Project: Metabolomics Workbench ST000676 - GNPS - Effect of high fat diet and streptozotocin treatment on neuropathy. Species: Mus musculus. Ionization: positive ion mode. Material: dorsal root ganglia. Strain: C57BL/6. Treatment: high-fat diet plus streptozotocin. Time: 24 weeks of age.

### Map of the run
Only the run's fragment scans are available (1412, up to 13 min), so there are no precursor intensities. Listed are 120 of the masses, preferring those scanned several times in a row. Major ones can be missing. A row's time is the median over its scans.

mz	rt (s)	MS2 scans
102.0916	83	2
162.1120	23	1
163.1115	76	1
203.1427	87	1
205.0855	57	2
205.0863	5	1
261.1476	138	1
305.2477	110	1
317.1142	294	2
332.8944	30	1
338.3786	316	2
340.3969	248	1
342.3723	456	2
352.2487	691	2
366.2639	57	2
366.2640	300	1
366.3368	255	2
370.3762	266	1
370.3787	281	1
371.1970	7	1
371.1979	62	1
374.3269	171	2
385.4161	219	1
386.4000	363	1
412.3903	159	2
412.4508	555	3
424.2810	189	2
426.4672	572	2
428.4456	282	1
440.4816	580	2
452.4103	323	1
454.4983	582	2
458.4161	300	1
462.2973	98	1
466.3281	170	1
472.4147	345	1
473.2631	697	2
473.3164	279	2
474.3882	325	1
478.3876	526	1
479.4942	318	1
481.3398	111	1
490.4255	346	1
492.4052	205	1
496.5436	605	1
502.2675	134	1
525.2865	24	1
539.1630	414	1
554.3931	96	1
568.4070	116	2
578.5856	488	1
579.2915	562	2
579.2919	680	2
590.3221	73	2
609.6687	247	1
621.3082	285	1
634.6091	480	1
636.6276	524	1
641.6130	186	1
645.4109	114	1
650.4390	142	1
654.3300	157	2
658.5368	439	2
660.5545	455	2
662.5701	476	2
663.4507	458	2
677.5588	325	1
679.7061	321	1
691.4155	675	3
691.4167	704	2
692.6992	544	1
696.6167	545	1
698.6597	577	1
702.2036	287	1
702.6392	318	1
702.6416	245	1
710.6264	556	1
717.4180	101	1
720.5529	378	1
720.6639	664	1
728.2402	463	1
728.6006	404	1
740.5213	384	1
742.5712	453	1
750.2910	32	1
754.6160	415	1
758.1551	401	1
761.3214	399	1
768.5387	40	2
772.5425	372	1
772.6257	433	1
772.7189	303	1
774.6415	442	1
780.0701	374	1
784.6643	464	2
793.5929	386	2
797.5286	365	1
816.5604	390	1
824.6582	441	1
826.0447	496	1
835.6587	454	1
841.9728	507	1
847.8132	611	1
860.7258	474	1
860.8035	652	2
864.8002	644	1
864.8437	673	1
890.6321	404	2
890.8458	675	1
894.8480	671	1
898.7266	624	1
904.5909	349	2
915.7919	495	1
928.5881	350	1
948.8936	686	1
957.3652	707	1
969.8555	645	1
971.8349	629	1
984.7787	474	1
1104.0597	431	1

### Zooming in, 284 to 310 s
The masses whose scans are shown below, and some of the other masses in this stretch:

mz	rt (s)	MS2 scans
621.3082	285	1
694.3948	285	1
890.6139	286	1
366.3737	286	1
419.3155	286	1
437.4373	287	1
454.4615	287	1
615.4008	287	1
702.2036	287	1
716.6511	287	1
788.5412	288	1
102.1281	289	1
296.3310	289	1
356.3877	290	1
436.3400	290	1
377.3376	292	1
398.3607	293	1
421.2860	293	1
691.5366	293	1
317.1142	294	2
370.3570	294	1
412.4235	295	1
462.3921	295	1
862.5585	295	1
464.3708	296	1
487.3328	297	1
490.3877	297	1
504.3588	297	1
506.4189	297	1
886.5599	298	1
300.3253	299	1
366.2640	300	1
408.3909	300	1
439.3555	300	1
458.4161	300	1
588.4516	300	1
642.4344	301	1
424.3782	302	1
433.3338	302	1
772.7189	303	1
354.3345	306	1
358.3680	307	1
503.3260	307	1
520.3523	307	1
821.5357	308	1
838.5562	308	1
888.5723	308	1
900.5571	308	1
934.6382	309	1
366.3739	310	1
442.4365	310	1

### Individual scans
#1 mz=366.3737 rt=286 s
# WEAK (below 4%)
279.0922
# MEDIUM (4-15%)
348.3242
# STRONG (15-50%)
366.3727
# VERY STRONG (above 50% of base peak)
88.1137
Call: Ion formula probably C24H48NO+. This scan alone may not settle the call. Much of the strong signal is not assigned to this ion.

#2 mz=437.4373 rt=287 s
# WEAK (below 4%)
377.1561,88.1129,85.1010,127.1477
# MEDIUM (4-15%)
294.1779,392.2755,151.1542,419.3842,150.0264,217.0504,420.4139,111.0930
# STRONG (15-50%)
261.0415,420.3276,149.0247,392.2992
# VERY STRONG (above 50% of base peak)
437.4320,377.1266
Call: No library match. No formula scored well. Fragments with one fitting formula: 127.1477 C9H19+, 88.1129 C5H14N+, 85.1010 C6H13+.

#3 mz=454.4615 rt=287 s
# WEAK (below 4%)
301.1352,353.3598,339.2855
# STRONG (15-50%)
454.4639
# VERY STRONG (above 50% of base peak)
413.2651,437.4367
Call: Ion formula probably C29H60NO2+. Much of the strong signal is not assigned to this ion.

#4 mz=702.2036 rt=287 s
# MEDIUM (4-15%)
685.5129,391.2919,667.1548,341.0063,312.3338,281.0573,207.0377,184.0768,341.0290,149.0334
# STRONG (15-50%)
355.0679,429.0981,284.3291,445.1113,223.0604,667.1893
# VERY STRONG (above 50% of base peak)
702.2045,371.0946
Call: Reads as siloxane background ion. This scan alone may not settle the call.

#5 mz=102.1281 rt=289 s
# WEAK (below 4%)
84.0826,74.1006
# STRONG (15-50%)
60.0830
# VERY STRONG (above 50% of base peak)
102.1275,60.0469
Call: Ion formula probably C6H16N+.

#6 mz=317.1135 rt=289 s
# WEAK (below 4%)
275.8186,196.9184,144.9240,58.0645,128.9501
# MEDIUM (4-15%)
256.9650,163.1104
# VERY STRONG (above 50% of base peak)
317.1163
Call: Ion formula probably C16H22KO4+. This ion alone may not settle the call.

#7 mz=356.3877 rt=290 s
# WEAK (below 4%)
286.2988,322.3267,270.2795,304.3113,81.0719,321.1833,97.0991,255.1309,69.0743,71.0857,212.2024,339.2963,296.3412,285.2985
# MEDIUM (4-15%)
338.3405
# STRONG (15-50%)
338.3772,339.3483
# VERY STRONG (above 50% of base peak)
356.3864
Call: Ion formula probably C23H50NO+. This scan alone may not settle the call.
Annotated peaks:
- 356.3864 = C23H50NO+ (precursor)
- 338.3772 = C23H48N+
- 270.2795 = C17H36NO+
Ranked candidates for C23H49NO [M+H]+:
- 18-(pentylamino)octadecan-7-ol, CCCCCCC(O)CCCCCCCCCCCNCCCCC (0.21)
- something else (0.79)

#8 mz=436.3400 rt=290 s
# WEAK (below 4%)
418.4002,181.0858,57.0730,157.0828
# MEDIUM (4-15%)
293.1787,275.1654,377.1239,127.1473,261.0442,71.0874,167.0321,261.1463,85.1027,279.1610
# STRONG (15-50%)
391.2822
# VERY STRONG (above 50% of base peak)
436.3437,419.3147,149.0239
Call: Composition C26H46NO4+; not identified further. This scan alone may not settle the call.
Annotated peaks:
- 436.3437 = C26H46NO4+ (precursor)
- 419.3147 = C26H43O4+
- 391.2822 = C24H39O4+
- 279.1610 = C16H23O4+
- 181.0858 = C10H13O3+
- 149.0239 = C8H5O3+
- 127.1473 = C9H19+
Ranked candidates for C26H42O4 [M+NH4]+:
- Diisononyl phthalate, CC(C)CCCCCCOC(=O)c1ccccc1C(=O)OCCCCCCC(C)C (0.26)
- Dinonyl phthalate, CCCCCCCCCOC(=O)c1ccccc1C(=O)OCCCCCCCCC (0.06)
- Octyl decyl phthalate, CCCCCCCCCCOC(=O)c1ccccc1C(=O)OCCCCCCCC (0.05)
- 2-(11-methylheptadecoxycarbonyl)benzoic acid, CCCCCCC(C)CCCCCCCCCCOC(=O)c1ccccc1C(=O)O (0.03)
- something else (0.60)

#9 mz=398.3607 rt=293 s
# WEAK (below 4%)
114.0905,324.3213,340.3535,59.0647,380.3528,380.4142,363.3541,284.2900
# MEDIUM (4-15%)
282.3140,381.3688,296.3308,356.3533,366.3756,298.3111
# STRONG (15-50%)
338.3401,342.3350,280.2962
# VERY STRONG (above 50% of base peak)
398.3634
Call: Ion C24H48NO3+, likely [M+H]+ of C24H47NO3; structure open.
Annotated peaks:
- 398.3634 = C24H48NO3+ (precursor)
- 380.3528 = C24H46NO2+
- 356.3533 = C22H46NO2+
- 342.3350 = C21H44NO2+
- 338.3401 = C22H44NO+
- 298.3111 = C19H40NO+
- 296.3308 = C20H42N+
- 282.3140 = C19H40N+
- 114.0905 = C6H12NO+

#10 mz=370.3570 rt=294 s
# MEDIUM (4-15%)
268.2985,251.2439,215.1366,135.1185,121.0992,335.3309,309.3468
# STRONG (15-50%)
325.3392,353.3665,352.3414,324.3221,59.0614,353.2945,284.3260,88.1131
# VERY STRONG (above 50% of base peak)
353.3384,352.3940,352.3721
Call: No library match. No formula scored well. Fragments with one fitting formula: 88.1131 C5H14N+, 59.0614 C2H7N2+.

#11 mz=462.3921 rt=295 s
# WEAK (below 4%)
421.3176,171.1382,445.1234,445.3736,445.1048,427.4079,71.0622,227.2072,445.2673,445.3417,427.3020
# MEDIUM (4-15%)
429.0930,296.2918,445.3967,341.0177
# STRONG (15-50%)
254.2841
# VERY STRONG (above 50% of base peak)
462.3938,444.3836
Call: Ion formula probably C29H52NO3+. This ion alone may not settle the call.
Annotated peaks:
- 462.3938 = C29H52NO3+ (precursor)
- 444.3836 = C29H50NO2+
- 254.2841 = C17H36N+
- 171.1382 = C10H19O2+

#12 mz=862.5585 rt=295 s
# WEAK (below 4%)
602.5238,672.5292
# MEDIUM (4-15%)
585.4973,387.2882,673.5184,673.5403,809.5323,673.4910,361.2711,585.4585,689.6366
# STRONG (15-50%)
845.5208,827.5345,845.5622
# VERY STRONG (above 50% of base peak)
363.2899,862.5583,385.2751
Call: Ion formula probably C48H81NO10P+.
Annotated peaks:
- 862.5583 = C48H81NO10P+ (precursor)
- 845.5622 = C48H80NO9P+•
- 809.5323 = C45H78O10P+
- 673.5403 = C42H73O6+
- 387.2882 = C25H39O3+
- 385.2751 = C25H37O3+
- 363.2899 = C23H39O3+

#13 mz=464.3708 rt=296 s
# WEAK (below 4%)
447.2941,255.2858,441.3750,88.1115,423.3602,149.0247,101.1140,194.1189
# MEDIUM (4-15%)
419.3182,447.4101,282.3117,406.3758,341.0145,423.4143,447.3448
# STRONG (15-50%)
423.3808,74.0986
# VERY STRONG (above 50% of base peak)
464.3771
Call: Ion formula probably C28H50NO4+. This scan alone may not settle the call.

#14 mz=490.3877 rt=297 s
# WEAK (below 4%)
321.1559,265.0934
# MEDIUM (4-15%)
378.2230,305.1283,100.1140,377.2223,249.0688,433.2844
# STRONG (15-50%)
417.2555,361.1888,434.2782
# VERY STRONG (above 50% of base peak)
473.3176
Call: Ion formula probably C30H52NO4+. This scan alone may not settle the call. Much of the strong signal is not assigned to this ion.

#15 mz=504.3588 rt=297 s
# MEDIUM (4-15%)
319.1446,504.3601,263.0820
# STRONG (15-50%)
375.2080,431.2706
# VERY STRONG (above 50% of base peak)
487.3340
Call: Ion formula probably C30H51NO3P+. This ion alone may not settle the call.
Annotated peaks:
- 504.3601 = C30H51NO3P+ (precursor)
- 487.3340 = C30H48O3P+
- 431.2706 = C26H40O3P+
- 375.2080 = C22H32O3P+
- 319.1446 = C18H24O3P+
- 263.0820 = C14H16O3P+

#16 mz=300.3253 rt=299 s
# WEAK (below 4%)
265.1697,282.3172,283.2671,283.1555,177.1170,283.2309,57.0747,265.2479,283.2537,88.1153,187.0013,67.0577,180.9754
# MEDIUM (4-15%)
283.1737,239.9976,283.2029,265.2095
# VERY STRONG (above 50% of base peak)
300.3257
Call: Ion formula probably C19H42NO+.

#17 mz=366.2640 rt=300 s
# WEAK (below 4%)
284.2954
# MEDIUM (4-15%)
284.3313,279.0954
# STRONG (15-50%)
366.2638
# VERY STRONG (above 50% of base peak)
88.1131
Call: Ion formula probably C21H36NO4+. This scan alone may not settle the call.
Annotated peaks:
- 366.2638 = C21H36NO4+ (precursor)
- 88.1131 = C5H14N+

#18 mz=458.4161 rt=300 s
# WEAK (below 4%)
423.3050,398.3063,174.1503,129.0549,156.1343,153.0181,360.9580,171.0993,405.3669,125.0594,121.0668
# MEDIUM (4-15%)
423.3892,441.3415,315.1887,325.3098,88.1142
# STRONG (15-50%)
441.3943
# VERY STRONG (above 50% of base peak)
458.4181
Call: Ion formula probably C27H56NO4+. This scan alone may not settle the call.

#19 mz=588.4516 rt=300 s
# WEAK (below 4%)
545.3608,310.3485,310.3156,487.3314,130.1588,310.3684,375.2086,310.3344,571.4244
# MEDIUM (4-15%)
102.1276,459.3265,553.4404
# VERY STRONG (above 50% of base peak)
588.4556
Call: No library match. Tentative formulas, best first: C38H58N3O2+, score 0.26. Fragments with one fitting formula: 130.1588 C8H20N+, 102.1276 C6H16N+.

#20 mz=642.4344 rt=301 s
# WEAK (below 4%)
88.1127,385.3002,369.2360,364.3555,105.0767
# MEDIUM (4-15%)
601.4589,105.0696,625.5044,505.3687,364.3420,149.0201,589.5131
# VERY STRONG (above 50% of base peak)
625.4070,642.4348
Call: Ion formula probably C38H60NO7+.
Annotated peaks:
- 642.4348 = C38H60NO7+ (precursor)
- 625.4070 = C38H57O7+
- 505.3687 = C34H49O3+
- 105.0696 = C8H9+
Ranked candidates for C38H56O7 [M+NH4]+:
- CCCCCCCCCCCCCCCC(=O)OCC(O)C1OC(c2ccc(C)cc2)OC2COC(c3ccc(C)cc3)OC21 (in silico) (0.10)
- something else (0.90)

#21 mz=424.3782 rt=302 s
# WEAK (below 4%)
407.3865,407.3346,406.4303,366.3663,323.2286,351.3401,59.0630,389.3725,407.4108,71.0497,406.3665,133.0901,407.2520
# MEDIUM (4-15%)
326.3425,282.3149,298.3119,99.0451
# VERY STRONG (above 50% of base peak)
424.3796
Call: Ion formula probably C26H50NO3+. This scan alone may not settle the call.
Annotated peaks:
- 424.3796 = C26H50NO3+ (precursor)
- 406.3665 = C26H48NO2+
- 326.3425 = C21H44NO+
- 298.3119 = C19H40NO+
- 282.3149 = C19H40N+
- 99.0451 = C5H7O2+
- 71.0497 = C4H7O+

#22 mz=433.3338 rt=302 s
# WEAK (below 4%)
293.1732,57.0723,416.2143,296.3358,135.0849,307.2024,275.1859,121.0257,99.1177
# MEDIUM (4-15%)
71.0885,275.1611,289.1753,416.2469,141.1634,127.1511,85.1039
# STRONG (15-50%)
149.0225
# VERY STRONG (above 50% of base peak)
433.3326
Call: Ion formula probably C27H45O4+. This scan alone may not settle the call.

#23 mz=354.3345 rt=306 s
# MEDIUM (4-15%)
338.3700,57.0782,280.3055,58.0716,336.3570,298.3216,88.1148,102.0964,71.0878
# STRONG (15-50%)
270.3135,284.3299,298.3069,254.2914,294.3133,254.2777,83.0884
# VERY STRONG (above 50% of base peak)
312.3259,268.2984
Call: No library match. No formula scored well. Mass differences fit C2H2O to 312.3259, C2H4O2 to 294.3133.

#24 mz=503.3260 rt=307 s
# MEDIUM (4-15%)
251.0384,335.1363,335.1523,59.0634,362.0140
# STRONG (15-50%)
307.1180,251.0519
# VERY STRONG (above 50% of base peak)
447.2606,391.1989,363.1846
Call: Composition C30H48O4P+; not identified further. This scan alone may not settle the call.

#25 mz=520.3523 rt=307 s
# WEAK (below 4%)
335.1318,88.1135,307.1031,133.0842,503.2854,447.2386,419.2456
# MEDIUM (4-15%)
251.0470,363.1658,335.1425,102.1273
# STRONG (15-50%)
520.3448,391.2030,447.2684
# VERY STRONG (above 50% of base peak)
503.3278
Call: Ion C30H51NO4P+, likely [M+NH4]+ of C30H47O4P; structure open.
Annotated peaks:
- 503.3278 = C30H48O4P+
- 447.2684 = C26H40O4P+
- 391.2030 = C22H32O4P+
- 335.1425 = C18H24O4P+
- 251.0470 = C12H12O4P+
Ranked candidates for C30H47O4P [M+NH4]+:
- bis(2,4-ditert-butylphenyl) ethyl phosphate, CCOP(=O)(Oc1ccc(C(C)(C)C)cc1C(C)(C)C)Oc1ccc(C(C)(C)C)cc1C(C)(C)C (0.46)
- bis(4-nonylphenyl) hydrogen phosphate, CCCCCCCCCc1ccc(OP(=O)(O)Oc2ccc(CCCCCCCCC)cc2)cc1 (0.04)
- something else (0.50)

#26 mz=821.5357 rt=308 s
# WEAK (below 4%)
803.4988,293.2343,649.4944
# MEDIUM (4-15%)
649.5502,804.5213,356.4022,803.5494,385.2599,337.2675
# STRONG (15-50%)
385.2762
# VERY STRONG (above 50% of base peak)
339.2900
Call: Ion formula probably C46H78O10P+.
Annotated peaks:
- 385.2762 = C25H37O3+
- 385.2599 = C21H37O6+
- 339.2900 = C21H39O3+

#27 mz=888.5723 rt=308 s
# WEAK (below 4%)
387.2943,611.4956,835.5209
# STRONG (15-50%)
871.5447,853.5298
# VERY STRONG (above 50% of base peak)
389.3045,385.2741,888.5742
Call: Ion formula probably C50H83NO10P+.
Annotated peaks:
- 888.5742 = C50H83NO10P+ (precursor)
- 871.5447 = C50H80O10P+
- 389.3045 = C25H41O3+

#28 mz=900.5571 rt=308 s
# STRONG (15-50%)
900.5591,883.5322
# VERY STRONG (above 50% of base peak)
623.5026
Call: Ion C47H83NO13P+, likely [M+NH4]+ of C47H79O13P; structure open.
Annotated peaks:
- 900.5591 = C47H83NO13P+ (precursor)
- 883.5322 = C47H80O13P+

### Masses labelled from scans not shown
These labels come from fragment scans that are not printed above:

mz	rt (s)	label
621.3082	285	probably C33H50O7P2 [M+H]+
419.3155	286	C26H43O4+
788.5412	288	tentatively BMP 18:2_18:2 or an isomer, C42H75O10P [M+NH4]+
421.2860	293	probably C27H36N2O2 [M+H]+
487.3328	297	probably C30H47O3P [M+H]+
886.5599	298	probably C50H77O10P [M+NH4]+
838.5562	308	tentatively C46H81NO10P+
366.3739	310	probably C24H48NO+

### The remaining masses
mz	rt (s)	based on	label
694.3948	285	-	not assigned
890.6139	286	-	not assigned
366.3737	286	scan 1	tentatively C24H48NO+ (the spectrum may be mixed)
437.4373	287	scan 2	not assigned
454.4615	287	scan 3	tentatively C29H60NO2+ (the spectrum may be mixed)
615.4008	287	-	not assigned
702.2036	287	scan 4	probably a siloxane background ion
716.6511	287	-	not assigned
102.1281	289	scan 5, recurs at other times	tentatively C6H16N+ (perhaps background, or a peak's tail)
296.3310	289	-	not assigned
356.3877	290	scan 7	tentatively C23H50NO+
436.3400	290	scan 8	probably C26H46NO4+
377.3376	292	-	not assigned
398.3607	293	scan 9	probably C24H47NO3 [M+H]+
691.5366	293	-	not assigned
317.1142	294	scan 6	tentatively C16H22KO4+
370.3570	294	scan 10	not assigned
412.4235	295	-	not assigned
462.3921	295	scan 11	tentatively C29H52NO3+
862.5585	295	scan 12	tentatively C48H81NO10P+
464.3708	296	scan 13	tentatively C28H50NO4+
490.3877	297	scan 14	tentatively C30H52NO4+ (the spectrum may be mixed)
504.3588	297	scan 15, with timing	probably [M+NH4]+ of the molecule that gives 487.3328 (C30H47O3P)
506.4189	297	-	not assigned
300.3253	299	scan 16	tentatively C19H42NO+
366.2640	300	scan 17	tentatively C21H36NO4+
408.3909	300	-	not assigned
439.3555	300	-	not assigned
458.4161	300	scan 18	tentatively C27H56NO4+
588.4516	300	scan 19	not assigned
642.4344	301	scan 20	tentatively C38H60NO7+
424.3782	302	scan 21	tentatively C26H50NO3+
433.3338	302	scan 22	tentatively C27H45O4+
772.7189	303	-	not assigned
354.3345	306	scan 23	not assigned
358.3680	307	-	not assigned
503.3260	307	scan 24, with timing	probably [M+H]+ of the molecule that gives 520.3523 (C30H47O4P)
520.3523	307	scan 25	probably C30H47O4P [M+NH4]+
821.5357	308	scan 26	tentatively C46H78O10P+
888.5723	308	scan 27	tentatively C50H83NO10P+
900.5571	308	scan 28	probably C47H79O13P [M+NH4]+
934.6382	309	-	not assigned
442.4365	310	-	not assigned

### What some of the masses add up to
- At 297 s, 2 masses probably come from one molecule, C30H47O3P: 487.3328 [M+H]+ and 504.3588 [M+NH4]+.
- At 307 s, 2 masses probably come from one molecule, C30H47O4P: 520.3523 [M+NH4]+ and 503.3260 [M+H]+.